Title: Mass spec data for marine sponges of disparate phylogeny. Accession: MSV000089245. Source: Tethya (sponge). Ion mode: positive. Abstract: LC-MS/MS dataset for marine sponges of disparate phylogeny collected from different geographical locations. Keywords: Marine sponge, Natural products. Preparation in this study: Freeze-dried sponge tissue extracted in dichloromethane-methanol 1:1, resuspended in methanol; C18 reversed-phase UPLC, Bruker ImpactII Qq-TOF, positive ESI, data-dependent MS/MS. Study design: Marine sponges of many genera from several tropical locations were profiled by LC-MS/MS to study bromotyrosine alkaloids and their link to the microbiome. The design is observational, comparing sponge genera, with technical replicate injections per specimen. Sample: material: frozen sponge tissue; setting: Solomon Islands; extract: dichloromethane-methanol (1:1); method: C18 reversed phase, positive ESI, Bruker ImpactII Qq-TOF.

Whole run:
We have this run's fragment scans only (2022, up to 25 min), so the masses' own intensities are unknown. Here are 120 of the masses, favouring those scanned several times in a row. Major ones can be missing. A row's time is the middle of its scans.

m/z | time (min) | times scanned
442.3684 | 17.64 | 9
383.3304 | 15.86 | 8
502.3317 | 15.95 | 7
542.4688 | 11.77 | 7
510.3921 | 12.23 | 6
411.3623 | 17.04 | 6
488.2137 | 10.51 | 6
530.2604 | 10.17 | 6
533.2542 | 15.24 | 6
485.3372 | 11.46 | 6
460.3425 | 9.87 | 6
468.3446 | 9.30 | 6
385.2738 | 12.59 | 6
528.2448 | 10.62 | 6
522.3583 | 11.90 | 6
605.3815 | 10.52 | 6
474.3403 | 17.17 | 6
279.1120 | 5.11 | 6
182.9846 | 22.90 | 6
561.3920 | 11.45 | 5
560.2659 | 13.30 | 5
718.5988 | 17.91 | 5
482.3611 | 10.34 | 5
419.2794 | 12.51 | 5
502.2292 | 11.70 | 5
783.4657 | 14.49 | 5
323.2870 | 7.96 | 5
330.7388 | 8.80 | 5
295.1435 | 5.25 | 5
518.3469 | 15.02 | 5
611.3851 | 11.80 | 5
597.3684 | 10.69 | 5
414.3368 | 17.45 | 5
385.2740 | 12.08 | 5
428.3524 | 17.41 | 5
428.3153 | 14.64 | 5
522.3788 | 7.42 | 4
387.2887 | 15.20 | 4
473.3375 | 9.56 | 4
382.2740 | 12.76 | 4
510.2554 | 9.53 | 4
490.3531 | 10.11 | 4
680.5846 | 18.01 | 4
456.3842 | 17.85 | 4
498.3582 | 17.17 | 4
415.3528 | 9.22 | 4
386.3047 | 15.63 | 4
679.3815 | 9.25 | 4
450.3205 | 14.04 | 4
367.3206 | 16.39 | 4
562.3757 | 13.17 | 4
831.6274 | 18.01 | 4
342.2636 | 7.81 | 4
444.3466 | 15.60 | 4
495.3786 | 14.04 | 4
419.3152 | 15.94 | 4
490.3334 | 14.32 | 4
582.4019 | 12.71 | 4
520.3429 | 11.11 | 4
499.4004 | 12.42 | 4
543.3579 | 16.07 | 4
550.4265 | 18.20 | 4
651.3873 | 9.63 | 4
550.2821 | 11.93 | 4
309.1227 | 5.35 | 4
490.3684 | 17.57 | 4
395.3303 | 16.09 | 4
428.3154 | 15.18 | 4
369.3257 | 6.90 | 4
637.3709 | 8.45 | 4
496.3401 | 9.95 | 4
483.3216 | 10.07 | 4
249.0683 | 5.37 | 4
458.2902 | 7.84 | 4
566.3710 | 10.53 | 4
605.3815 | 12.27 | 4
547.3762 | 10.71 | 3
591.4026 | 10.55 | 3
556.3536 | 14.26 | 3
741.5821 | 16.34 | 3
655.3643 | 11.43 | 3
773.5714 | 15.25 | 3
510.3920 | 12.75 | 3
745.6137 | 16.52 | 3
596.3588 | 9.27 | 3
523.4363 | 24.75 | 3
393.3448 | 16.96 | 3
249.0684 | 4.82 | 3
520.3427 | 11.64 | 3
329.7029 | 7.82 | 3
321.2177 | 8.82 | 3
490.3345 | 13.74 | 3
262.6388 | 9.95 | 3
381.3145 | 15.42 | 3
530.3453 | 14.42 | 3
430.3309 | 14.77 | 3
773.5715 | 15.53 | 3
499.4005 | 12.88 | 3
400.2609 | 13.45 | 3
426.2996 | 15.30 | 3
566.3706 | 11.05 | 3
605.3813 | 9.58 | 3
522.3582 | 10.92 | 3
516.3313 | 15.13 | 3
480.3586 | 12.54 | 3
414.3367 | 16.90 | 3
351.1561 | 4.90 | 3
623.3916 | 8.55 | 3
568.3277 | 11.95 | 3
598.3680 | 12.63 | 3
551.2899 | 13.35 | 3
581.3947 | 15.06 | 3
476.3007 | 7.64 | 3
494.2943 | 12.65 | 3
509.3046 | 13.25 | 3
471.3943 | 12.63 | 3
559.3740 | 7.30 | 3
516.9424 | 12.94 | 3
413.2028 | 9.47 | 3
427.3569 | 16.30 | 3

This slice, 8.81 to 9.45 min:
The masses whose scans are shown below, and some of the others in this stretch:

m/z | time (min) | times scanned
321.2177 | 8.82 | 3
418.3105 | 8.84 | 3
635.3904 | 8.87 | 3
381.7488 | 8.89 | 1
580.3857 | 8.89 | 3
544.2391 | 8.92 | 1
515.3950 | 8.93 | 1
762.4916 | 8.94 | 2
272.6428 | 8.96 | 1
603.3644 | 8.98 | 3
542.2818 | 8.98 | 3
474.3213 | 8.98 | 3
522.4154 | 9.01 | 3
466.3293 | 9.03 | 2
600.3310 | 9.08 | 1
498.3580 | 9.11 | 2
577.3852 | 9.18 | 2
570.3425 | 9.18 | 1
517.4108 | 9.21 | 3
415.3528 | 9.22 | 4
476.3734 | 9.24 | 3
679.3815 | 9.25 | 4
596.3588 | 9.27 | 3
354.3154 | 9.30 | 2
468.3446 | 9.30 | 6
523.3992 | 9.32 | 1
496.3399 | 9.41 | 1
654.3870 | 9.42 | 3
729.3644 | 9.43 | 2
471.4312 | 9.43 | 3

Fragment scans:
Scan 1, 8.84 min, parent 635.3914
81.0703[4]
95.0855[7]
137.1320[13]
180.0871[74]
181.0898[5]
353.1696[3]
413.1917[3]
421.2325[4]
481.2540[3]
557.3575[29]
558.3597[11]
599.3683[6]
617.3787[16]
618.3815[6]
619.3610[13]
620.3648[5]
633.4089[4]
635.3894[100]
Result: Neutral losses: H2O to 617.3787. Small ions: 95.0855 C7H11+. Formula candidates: C34H55N2O9+, score 0.21.

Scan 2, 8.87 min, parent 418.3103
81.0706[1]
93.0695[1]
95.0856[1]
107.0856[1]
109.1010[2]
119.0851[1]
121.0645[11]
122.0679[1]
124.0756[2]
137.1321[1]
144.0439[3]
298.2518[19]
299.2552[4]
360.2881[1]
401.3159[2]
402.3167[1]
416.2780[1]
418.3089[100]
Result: Formula candidates: C29H40NO+, score 0.57. If right, neutral C29H39NO, [M+H]+. Assuming C29H40NO+: fragments: 298.2518 C21H32N+, 144.0439 C9H6NO+, 124.0756 C7H10NO+, 121.0645 C8H9O+, 119.0851 C9H11+, 109.1010 C8H13+, 107.0856 C8H11+, 95.0856 C7H11+, 93.0695 C7H9+, 81.0706 C6H9+.

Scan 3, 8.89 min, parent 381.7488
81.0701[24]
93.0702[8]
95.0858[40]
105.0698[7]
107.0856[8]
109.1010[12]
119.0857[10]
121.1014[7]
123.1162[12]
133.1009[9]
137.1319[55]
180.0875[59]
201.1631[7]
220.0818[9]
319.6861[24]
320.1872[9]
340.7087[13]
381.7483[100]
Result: Small ions: 119.0857 C9H11+, 109.1010 C8H13+, 107.0856 C8H11+, 105.0698 C8H9+, 95.0858 C7H11+, 93.0702 C7H9+, 81.0701 C6H9+.

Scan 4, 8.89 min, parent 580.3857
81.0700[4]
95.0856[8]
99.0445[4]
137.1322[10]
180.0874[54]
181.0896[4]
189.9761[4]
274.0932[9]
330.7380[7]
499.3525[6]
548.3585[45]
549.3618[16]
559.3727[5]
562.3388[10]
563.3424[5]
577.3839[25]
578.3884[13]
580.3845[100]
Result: Neutral losses: CH4O to 548.3585. Small ions: 95.0856 C7H11+, 81.0700 C6H9+.

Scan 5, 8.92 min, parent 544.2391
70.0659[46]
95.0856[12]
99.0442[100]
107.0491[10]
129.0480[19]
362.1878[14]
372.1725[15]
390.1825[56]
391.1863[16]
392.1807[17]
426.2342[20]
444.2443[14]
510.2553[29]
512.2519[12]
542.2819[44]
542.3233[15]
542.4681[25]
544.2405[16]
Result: Small ions: 95.0856 C7H11+, 70.0659 C4H8N+.

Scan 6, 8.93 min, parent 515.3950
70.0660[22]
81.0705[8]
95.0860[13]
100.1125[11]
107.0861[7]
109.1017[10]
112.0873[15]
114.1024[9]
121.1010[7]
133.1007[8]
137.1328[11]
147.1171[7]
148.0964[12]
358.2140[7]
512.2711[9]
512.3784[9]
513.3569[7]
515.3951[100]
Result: Ion formula probably C30H51N4O3+. Confidence 0.79.
Assigned peaks:
  70.0660 = C4H8N+
  81.0705 = C6H9+
  95.0860 = C7H11+
  100.1125 = C6H14N+
  107.0861 = C8H11+
  109.1017 = C8H13+
  112.0873 = C5H10N3+
  114.1024 = C5H12N3+
  147.1171 = C11H15+
  148.0964 = C6H14NO3+
  358.2140 = C20H28N3O3+ (C10H23N lost)
  515.3951 = C30H51N4O3+ precursor

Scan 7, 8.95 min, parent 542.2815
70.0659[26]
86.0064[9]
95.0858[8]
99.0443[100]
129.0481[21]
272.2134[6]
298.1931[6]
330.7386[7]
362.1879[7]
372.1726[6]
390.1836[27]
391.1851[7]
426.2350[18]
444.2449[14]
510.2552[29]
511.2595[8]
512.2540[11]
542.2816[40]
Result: Neutral losses: CH4O to 510.2552. Small ions: 95.0858 C7H11+, 70.0659 C4H8N+.

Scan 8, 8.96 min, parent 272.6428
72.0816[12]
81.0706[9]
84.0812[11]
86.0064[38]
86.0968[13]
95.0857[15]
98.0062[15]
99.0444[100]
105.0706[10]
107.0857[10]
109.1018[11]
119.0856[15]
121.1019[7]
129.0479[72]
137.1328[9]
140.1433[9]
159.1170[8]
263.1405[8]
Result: Small ions: 72.0816 C4H10N+.

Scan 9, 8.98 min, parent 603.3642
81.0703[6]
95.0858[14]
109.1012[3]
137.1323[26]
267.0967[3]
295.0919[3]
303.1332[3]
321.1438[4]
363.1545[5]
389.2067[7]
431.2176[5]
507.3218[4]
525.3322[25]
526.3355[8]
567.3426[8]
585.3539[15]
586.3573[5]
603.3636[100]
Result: Neutral losses: H2O to 585.3539, 2 H2O to 567.3426. Small ions: 109.1012 C8H13+, 95.0858 C7H11+, 81.0703 C6H9+. Formula candidates: C33H51N2O8+, score 0.37.

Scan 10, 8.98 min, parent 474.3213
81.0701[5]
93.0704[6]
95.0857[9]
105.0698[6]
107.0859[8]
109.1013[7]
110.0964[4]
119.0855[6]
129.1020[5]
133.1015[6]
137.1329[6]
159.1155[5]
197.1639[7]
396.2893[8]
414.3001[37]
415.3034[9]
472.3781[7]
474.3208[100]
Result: The ion is C28H44NO5+. Confidence 0.93.
Assigned peaks:
  81.0701 = C6H9+
  93.0704 = C7H9+
  95.0857 = C7H11+
  105.0698 = C8H9+
  107.0859 = C8H11+
  109.1013 = C8H13+
  110.0964 = C7H12N+
  119.0855 = C9H11+
  159.1155 = C12H15+
  396.2893 = C26H38NO2+ (C2H6O3 lost)
  414.3001 = C26H40NO3+ (C2H4O2 lost)
  474.3208 = C28H44NO5+ precursor

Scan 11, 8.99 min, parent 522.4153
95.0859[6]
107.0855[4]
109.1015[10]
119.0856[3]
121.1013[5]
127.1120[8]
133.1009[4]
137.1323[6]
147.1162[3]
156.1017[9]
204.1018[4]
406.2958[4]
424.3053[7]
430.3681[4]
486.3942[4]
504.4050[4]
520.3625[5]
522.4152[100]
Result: C31H56NO5+; most likely C31H55NO5 as [M+H]+. No structure assigned. Confidence 0.80.
Assigned peaks:
  95.0859 = C7H11+
  107.0855 = C8H11+
  109.1015 = C8H13+
  119.0856 = C9H11+
  127.1120 = C8H15O+
  147.1162 = C11H15+
  156.1017 = C8H14NO2+
  204.1018 = C12H14NO2+
  406.2958 = C24H40NO4+ (C7H16O lost)
  424.3053 = C24H42NO5+ (C7H14 lost)
  430.3681 = C28H48NO2+ (C3H8O3 lost)
  486.3942 = C31H52NO3+ (2 H2O lost)
  504.4050 = C31H54NO4+ (H2O lost)
  522.4152 = C31H56NO5+ precursor

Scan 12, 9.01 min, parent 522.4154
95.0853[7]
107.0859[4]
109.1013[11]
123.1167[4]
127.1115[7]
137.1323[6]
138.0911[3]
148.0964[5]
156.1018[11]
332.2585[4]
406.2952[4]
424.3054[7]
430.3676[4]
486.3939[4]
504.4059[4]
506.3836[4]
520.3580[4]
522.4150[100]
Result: C31H56NO5+; most likely C31H55NO5 as [M+H]+. No structure assigned. Confidence 0.78.
Assigned peaks:
  95.0853 = C7H11+
  107.0859 = C8H11+
  109.1013 = C8H13+
  127.1115 = C8H15O+
  138.0911 = C8H12NO+
  148.0964 = C6H14NO3+
  156.1018 = C8H14NO2+
  332.2585 = C21H34NO2+ (C10H22O3 lost)
  406.2952 = C24H40NO4+ (C7H16O lost)
  424.3054 = C24H42NO5+ (C7H14 lost)
  430.3676 = C28H48NO2+ (C3H8O3 lost)
  486.3939 = C31H52NO3+ (2 H2O lost)
  504.4059 = C31H54NO4+ (H2O lost)
  506.3836 = C30H52NO5+ (CH4 lost)
  522.4150 = C31H56NO5+ precursor

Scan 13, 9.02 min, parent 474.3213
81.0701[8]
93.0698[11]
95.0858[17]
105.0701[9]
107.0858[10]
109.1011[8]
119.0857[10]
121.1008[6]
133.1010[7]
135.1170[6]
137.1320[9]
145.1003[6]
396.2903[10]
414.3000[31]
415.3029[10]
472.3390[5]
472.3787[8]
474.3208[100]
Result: The ion is C28H44NO5+. Confidence 0.93.
Assigned peaks:
  81.0701 = C6H9+
  93.0698 = C7H9+
  95.0858 = C7H11+
  105.0701 = C8H9+
  107.0858 = C8H11+
  109.1011 = C8H13+
  119.0857 = C9H11+
  145.1003 = C11H13+
  396.2903 = C26H38NO2+ (C2H6O3 lost)
  414.3000 = C26H40NO3+ (C2H4O2 lost)
  474.3208 = C28H44NO5+ precursor

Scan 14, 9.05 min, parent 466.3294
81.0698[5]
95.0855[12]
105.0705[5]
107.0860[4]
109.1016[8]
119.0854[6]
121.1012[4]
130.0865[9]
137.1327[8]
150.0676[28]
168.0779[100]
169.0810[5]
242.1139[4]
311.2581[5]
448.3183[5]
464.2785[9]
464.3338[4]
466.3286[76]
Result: C23H49NO6P+; most likely C23H48NO6P as [M+H]+. No structure assigned. Confidence 0.81.
Structure candidates for C23H48NO6P [M+H]+, most likely first:
  Stellettacholine b, CC(C)CCCCCCCCCC(C)C(=O)OCC(O)COP(=O)([O-])CC[N+](C)(C)C: 24%
  CCCCCCCCCCCCCCC(=O)OCC(O)COP(=O)([O-])CC[N+](C)(C)C (in silico): 3%
  none of these: 73%
Assigned peaks:
  81.0698 = C6H9+
  95.0855 = C7H11+
  105.0705 = C8H9+
  107.0860 = C8H11+
  109.1016 = C8H13+
  119.0854 = C9H11+
  130.0865 = C6H12NO2+
  168.0779 = C5H15NO3P+
  311.2581 = C19H35O3+
  448.3183 = C23H47NO5P+ (H2O lost)
  466.3286 = C23H49NO6P+ precursor

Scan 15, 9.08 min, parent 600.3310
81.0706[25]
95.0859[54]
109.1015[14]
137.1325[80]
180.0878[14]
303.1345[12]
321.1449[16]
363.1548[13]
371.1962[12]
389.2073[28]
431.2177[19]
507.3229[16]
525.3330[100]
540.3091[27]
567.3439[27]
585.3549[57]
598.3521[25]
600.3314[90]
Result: Neutral losses: C2H4O2 to 540.3091. Small ions: 109.1015 C8H13+, 95.0859 C7H11+, 81.0706 C6H9+.

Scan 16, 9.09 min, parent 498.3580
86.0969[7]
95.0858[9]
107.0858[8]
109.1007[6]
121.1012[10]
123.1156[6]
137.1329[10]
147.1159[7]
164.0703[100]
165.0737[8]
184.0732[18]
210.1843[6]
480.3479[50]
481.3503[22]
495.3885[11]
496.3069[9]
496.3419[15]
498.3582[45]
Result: Level 4: C31H48NO4+.
Assigned peaks:
  86.0969 = C5H12N+
  95.0858 = C7H11+
  107.0858 = C8H11+
  109.1007 = C8H13+
  147.1159 = C11H15+
  164.0703 = C9H10NO2+
  210.1843 = C13H24NO+
  480.3479 = C31H46NO3+ (H2O lost)
  498.3582 = C31H48NO4+ precursor

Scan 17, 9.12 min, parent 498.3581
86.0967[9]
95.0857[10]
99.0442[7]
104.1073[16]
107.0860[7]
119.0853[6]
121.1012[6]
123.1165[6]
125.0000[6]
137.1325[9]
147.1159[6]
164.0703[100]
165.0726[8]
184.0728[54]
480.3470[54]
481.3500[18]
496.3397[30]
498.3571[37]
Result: Precursor ion composition C31H48NO4+; no structure assigned.
Assigned peaks:
  86.0967 = C5H12N+
  95.0857 = C7H11+
  99.0442 = C5H7O2+
  104.1073 = C5H14NO+
  107.0860 = C8H11+
  119.0853 = C9H11+
  147.1159 = C11H15+
  164.0703 = C9H10NO2+
  480.3470 = C31H46NO3+ (H2O lost)
  498.3571 = C31H48NO4+ precursor

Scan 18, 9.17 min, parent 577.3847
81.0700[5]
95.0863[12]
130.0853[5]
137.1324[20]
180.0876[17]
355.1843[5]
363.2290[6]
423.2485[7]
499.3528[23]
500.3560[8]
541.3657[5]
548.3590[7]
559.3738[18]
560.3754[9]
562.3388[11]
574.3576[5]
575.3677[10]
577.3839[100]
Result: Neutral losses: H2O to 559.3738, 2 H2O to 541.3657. Formula candidates: C32H53N2O7+, score 0.57. If right, neutral C32H52N2O7, [M+H]+. Assuming C32H53N2O7+: fragment formulas: 559.3738 C32H51N2O6+, 548.3590 C31H50NO7+, 541.3657 C32H49N2O5+, 499.3528 C30H47N2O4+, 423.2485 C22H35N2O6+, 363.2290 C20H31N2O4+, 355.1843 C17H27N2O6+, 180.0876 C6H14NO5+, 130.0853 C6H12NO2+, 95.0863 C7H11+, 81.0700 C6H9+.

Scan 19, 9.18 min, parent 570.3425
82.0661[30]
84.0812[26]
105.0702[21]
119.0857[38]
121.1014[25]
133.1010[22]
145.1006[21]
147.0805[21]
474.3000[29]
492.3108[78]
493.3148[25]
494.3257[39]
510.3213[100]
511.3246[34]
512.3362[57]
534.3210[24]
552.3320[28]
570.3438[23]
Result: Ion formula probably C33H48NO7+. Confidence 0.79.
Assigned peaks:
  82.0661 = C5H8N+
  84.0812 = C5H10N+
  105.0702 = C8H9+
  119.0857 = C9H11+
  145.1006 = C11H13+
  147.0805 = C10H11O+
  474.3000 = C31H40NO3+
  492.3108 = C31H42NO4+ (C2H6O3 lost)
  494.3257 = C31H44NO4+ (C2H4O3 lost)
  510.3213 = C31H44NO5+ (C2H4O2 lost)
  512.3362 = C31H46NO5+ (C2H2O2 lost)
  534.3210 = C33H44NO5+ (2 H2O lost)
  552.3320 = C33H46NO6+ (H2O lost)
  570.3438 = C33H48NO7+ precursor

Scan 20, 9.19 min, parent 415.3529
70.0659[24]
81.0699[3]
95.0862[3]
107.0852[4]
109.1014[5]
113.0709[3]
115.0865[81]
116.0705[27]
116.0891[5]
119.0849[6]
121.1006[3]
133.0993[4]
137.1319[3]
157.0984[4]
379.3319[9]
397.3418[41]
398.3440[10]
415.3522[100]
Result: C23H47N2O4+; most likely C23H46N2O4 as [M+H]+. No structure assigned. Confidence 0.97.
Assigned peaks:
  70.0659 = C4H8N+
  95.0862 = C7H11+
  107.0852 = C8H11+
  109.1014 = C8H13+
  113.0709 = C5H9N2O+
  115.0865 = C5H11N2O+
  116.0705 = C5H10NO2+
  119.0849 = C9H11+
  379.3319 = C23H43N2O2+ (2 H2O lost)
  397.3418 = C23H45N2O3+ (H2O lost)
  415.3522 = C23H47N2O4+ precursor

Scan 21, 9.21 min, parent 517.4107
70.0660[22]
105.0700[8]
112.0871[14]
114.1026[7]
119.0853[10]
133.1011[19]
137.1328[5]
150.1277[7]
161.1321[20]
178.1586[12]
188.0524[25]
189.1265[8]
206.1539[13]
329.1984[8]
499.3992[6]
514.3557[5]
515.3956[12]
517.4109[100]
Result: Neutral losses: H2O to 499.3992. Small ions: 161.1321 C12H17+, 150.1277 C10H16N+, 119.0853 C9H11+, 105.0700 C8H9+, 70.0660 C4H8N+.

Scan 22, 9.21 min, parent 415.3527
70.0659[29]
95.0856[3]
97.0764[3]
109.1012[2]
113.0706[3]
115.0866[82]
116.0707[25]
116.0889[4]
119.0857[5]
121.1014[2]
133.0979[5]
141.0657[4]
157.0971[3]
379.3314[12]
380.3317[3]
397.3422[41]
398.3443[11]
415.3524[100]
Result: C23H47N2O4+; most likely C23H46N2O4 as [M+H]+. No structure assigned. Confidence 0.95. Class: Carboxylic acids and derivatives.
Structure candidates for C23H46N2O4 [M+H]+, most likely first:
  3-hydroxyoctadecanoyl ornithine, CCCCCCCCCCCCCCCC(O)CC(=O)NC(CCCN)C(=O)O: 26%
  CCCCCCC(O)CCCCCCCCCCC(=O)NC(CCCN)C(=O)O (in silico): 6%
  none of these: 68%
Assigned peaks:
  70.0659 = C4H8N+
  115.0866 = C5H11N2O+
  116.0707 = C5H10NO2+
  119.0857 = C9H11+
  141.0657 = C6H9N2O2+
  379.3314 = C23H43N2O2+ (2 H2O lost)
  397.3422 = C23H45N2O3+ (H2O lost)
  415.3524 = C23H47N2O4+ precursor

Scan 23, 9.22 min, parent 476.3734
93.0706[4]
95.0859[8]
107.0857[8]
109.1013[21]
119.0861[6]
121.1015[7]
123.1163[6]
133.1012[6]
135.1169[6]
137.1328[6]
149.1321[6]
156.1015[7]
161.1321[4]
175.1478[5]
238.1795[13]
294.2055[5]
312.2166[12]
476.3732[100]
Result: The ion is C29H50NO4+. Confidence 0.94.
Assigned peaks:
  93.0706 = C7H9+
  95.0859 = C7H11+
  107.0857 = C8H11+
  109.1013 = C8H13+
  119.0861 = C9H11+
  149.1321 = C11H17+
  156.1015 = C8H14NO2+
  161.1321 = C12H17+
  175.1478 = C13H19+
  238.1795 = C14H24NO2+
  294.2055 = C17H28NO3+ (C12H22O lost)
  312.2166 = C17H30NO4+ (C12H20 lost)
  476.3732 = C29H50NO4+ precursor

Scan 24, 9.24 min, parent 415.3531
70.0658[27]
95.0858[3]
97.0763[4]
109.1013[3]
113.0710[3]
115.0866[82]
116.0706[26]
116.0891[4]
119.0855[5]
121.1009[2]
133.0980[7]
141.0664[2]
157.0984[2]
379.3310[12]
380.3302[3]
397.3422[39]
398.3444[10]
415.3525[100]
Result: C23H47N2O4+; most likely C23H46N2O4 as [M+H]+. No structure assigned. Confidence 0.95.
Structure candidates for C23H46N2O4 [M+H]+, most likely first:
  3-hydroxyoctadecanoyl ornithine, CCCCCCCCCCCCCCCC(O)CC(=O)NC(CCCN)C(=O)O: 26%
  CCCCCCC(O)CCCCCCCCCCC(=O)NC(CCCN)C(=O)O (in silico): 6%
  none of these: 68%
Assigned peaks:
  70.0658 = C4H8N+
  97.0763 = C5H9N2+
  113.0710 = C5H9N2O+
  115.0866 = C5H11N2O+
  116.0706 = C5H10NO2+
  119.0855 = C9H11+
  379.3310 = C23H43N2O2+ (2 H2O lost)
  397.3422 = C23H45N2O3+ (H2O lost)
  415.3525 = C23H47N2O4+ precursor

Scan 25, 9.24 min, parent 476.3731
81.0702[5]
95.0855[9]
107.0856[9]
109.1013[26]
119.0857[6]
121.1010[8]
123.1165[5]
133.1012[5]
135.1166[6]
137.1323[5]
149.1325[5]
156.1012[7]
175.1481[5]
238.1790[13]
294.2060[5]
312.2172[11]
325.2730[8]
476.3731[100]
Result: The ion is C29H50NO4+. Confidence 0.94.
Assigned peaks:
  81.0702 = C6H9+
  95.0855 = C7H11+
  107.0856 = C8H11+
  109.1013 = C8H13+
  119.0857 = C9H11+
  149.1325 = C11H17+
  156.1012 = C8H14NO2+
  175.1481 = C13H19+
  238.1790 = C14H24NO2+
  294.2060 = C17H28NO3+ (C12H22O lost)
  312.2172 = C17H30NO4+ (C12H20 lost)
  325.2730 = C20H37O3+ (C9H13NO lost)
  476.3731 = C29H50NO4+ precursor

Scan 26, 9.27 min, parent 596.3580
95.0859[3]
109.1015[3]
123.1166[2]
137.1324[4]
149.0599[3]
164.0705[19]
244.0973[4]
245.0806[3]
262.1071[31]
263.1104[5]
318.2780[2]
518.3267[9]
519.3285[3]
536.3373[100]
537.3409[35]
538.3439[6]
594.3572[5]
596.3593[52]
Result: Neutral losses: C2H4O2 to 536.3373. Formula candidates: C35H50NO7+, score 0.32.

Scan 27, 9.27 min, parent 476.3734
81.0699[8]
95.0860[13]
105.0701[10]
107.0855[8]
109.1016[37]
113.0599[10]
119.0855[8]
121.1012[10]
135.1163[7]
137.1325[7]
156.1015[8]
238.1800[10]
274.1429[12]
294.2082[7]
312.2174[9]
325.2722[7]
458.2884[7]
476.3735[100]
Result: The ion is C29H50NO4+. Confidence 0.94.
Assigned peaks:
  81.0699 = C6H9+
  95.0860 = C7H11+
  105.0701 = C8H9+
  107.0855 = C8H11+
  109.1016 = C8H13+
  113.0599 = C6H9O2+
  119.0855 = C9H11+
  156.1015 = C8H14NO2+
  238.1800 = C14H24NO2+
  294.2082 = C17H28NO3+ (C12H22O lost)
  312.2174 = C17H30NO4+ (C12H20 lost)
  325.2722 = C20H37O3+ (C9H13NO lost)
  476.3735 = C29H50NO4+ precursor

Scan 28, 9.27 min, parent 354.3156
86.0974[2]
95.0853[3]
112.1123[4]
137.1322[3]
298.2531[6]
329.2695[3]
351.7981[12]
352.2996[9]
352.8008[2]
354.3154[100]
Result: Neutral losses: C4H8 to 298.2531. Small ions: 112.1123 C7H14N+, 95.0853 C7H11+, 86.0974 C5H12N+.

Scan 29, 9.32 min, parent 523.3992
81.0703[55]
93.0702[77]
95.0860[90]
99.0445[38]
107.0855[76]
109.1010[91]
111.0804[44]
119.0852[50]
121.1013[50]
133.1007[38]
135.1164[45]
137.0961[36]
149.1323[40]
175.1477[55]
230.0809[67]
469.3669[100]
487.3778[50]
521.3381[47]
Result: Neutral losses: 2 H2O to 487.3778, 3 H2O to 469.3669. Formula candidates: C31H55O6+, score 0.67. If right, neutral C31H54O6, [M+H]+. Assuming C31H55O6+: fragments: 487.3778 C31H51O4+, 469.3669 C31H49O3+, 175.1477 C13H19+, 149.1323 C11H17+, 137.0961 C9H13O+, 119.0852 C9H11+, 111.0804 C7H11O+, 109.1010 C8H13+, 107.0855 C8H11+, 99.0445 C5H7O2+, 95.0860 C7H11+, 93.0702 C7H9+, 81.0703 C6H9+. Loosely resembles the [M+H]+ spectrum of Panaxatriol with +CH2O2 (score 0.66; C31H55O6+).

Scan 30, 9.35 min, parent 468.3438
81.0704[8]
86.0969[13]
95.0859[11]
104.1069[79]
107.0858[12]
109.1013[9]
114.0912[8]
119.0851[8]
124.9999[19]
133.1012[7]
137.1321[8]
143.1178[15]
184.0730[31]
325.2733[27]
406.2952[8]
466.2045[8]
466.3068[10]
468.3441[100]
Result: Tentatively the lipid LPC O-15:0 (C23H50NO6P, [M+H]+). Confidence 0.61.
Assigned peaks:
  81.0704 = C6H9+
  86.0969 = C5H12N+
  95.0859 = C7H11+
  104.1069 = C5H14NO+
  107.0858 = C8H11+
  109.1013 = C8H13+
  114.0912 = C6H12NO+
  119.0851 = C9H11+
  124.9999 = C2H6O4P+
  184.0730 = C5H15NO4P+
  325.2733 = C20H37O3+
  468.3441 = C23H51NO6P+ precursor

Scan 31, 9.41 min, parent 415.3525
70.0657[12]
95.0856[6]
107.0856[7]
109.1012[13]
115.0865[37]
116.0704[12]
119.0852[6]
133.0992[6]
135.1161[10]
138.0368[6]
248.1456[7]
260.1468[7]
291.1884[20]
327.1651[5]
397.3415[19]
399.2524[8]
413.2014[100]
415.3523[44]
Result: Ion formula probably C23H47N2O4+.

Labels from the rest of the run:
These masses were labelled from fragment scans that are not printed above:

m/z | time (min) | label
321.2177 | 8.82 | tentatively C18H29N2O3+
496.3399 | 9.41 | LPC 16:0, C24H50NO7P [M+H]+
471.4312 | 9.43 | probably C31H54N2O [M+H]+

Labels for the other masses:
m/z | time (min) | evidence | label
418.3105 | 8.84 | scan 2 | no label
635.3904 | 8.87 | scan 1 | no label
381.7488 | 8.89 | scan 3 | no label
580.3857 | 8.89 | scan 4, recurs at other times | no label (perhaps background, or a peak's tail)
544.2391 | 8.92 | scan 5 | no label
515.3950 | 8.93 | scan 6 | tentatively C30H51N4O3+
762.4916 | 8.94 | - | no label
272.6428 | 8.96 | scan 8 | no label
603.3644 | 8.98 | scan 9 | no label
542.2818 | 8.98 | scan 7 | no label
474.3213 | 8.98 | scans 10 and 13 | C28H44NO5+
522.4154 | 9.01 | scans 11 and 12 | probably C31H55NO5 [M+H]+
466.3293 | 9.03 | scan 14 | probably C23H48NO6P [M+H]+
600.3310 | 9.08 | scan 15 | no label
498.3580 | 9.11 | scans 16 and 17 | C31H48NO4+
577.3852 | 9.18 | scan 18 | no label
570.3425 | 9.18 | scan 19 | tentatively C33H48NO7+
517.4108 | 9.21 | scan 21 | no label
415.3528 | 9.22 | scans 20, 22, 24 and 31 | probably C23H46N2O4 [M+H]+
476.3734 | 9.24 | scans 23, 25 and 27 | C29H50NO4+
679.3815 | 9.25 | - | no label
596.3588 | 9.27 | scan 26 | no label
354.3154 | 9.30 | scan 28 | no label
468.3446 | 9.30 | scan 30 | tentatively LPC O-15:0, C23H50NO6P [M+H]+
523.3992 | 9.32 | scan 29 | no label
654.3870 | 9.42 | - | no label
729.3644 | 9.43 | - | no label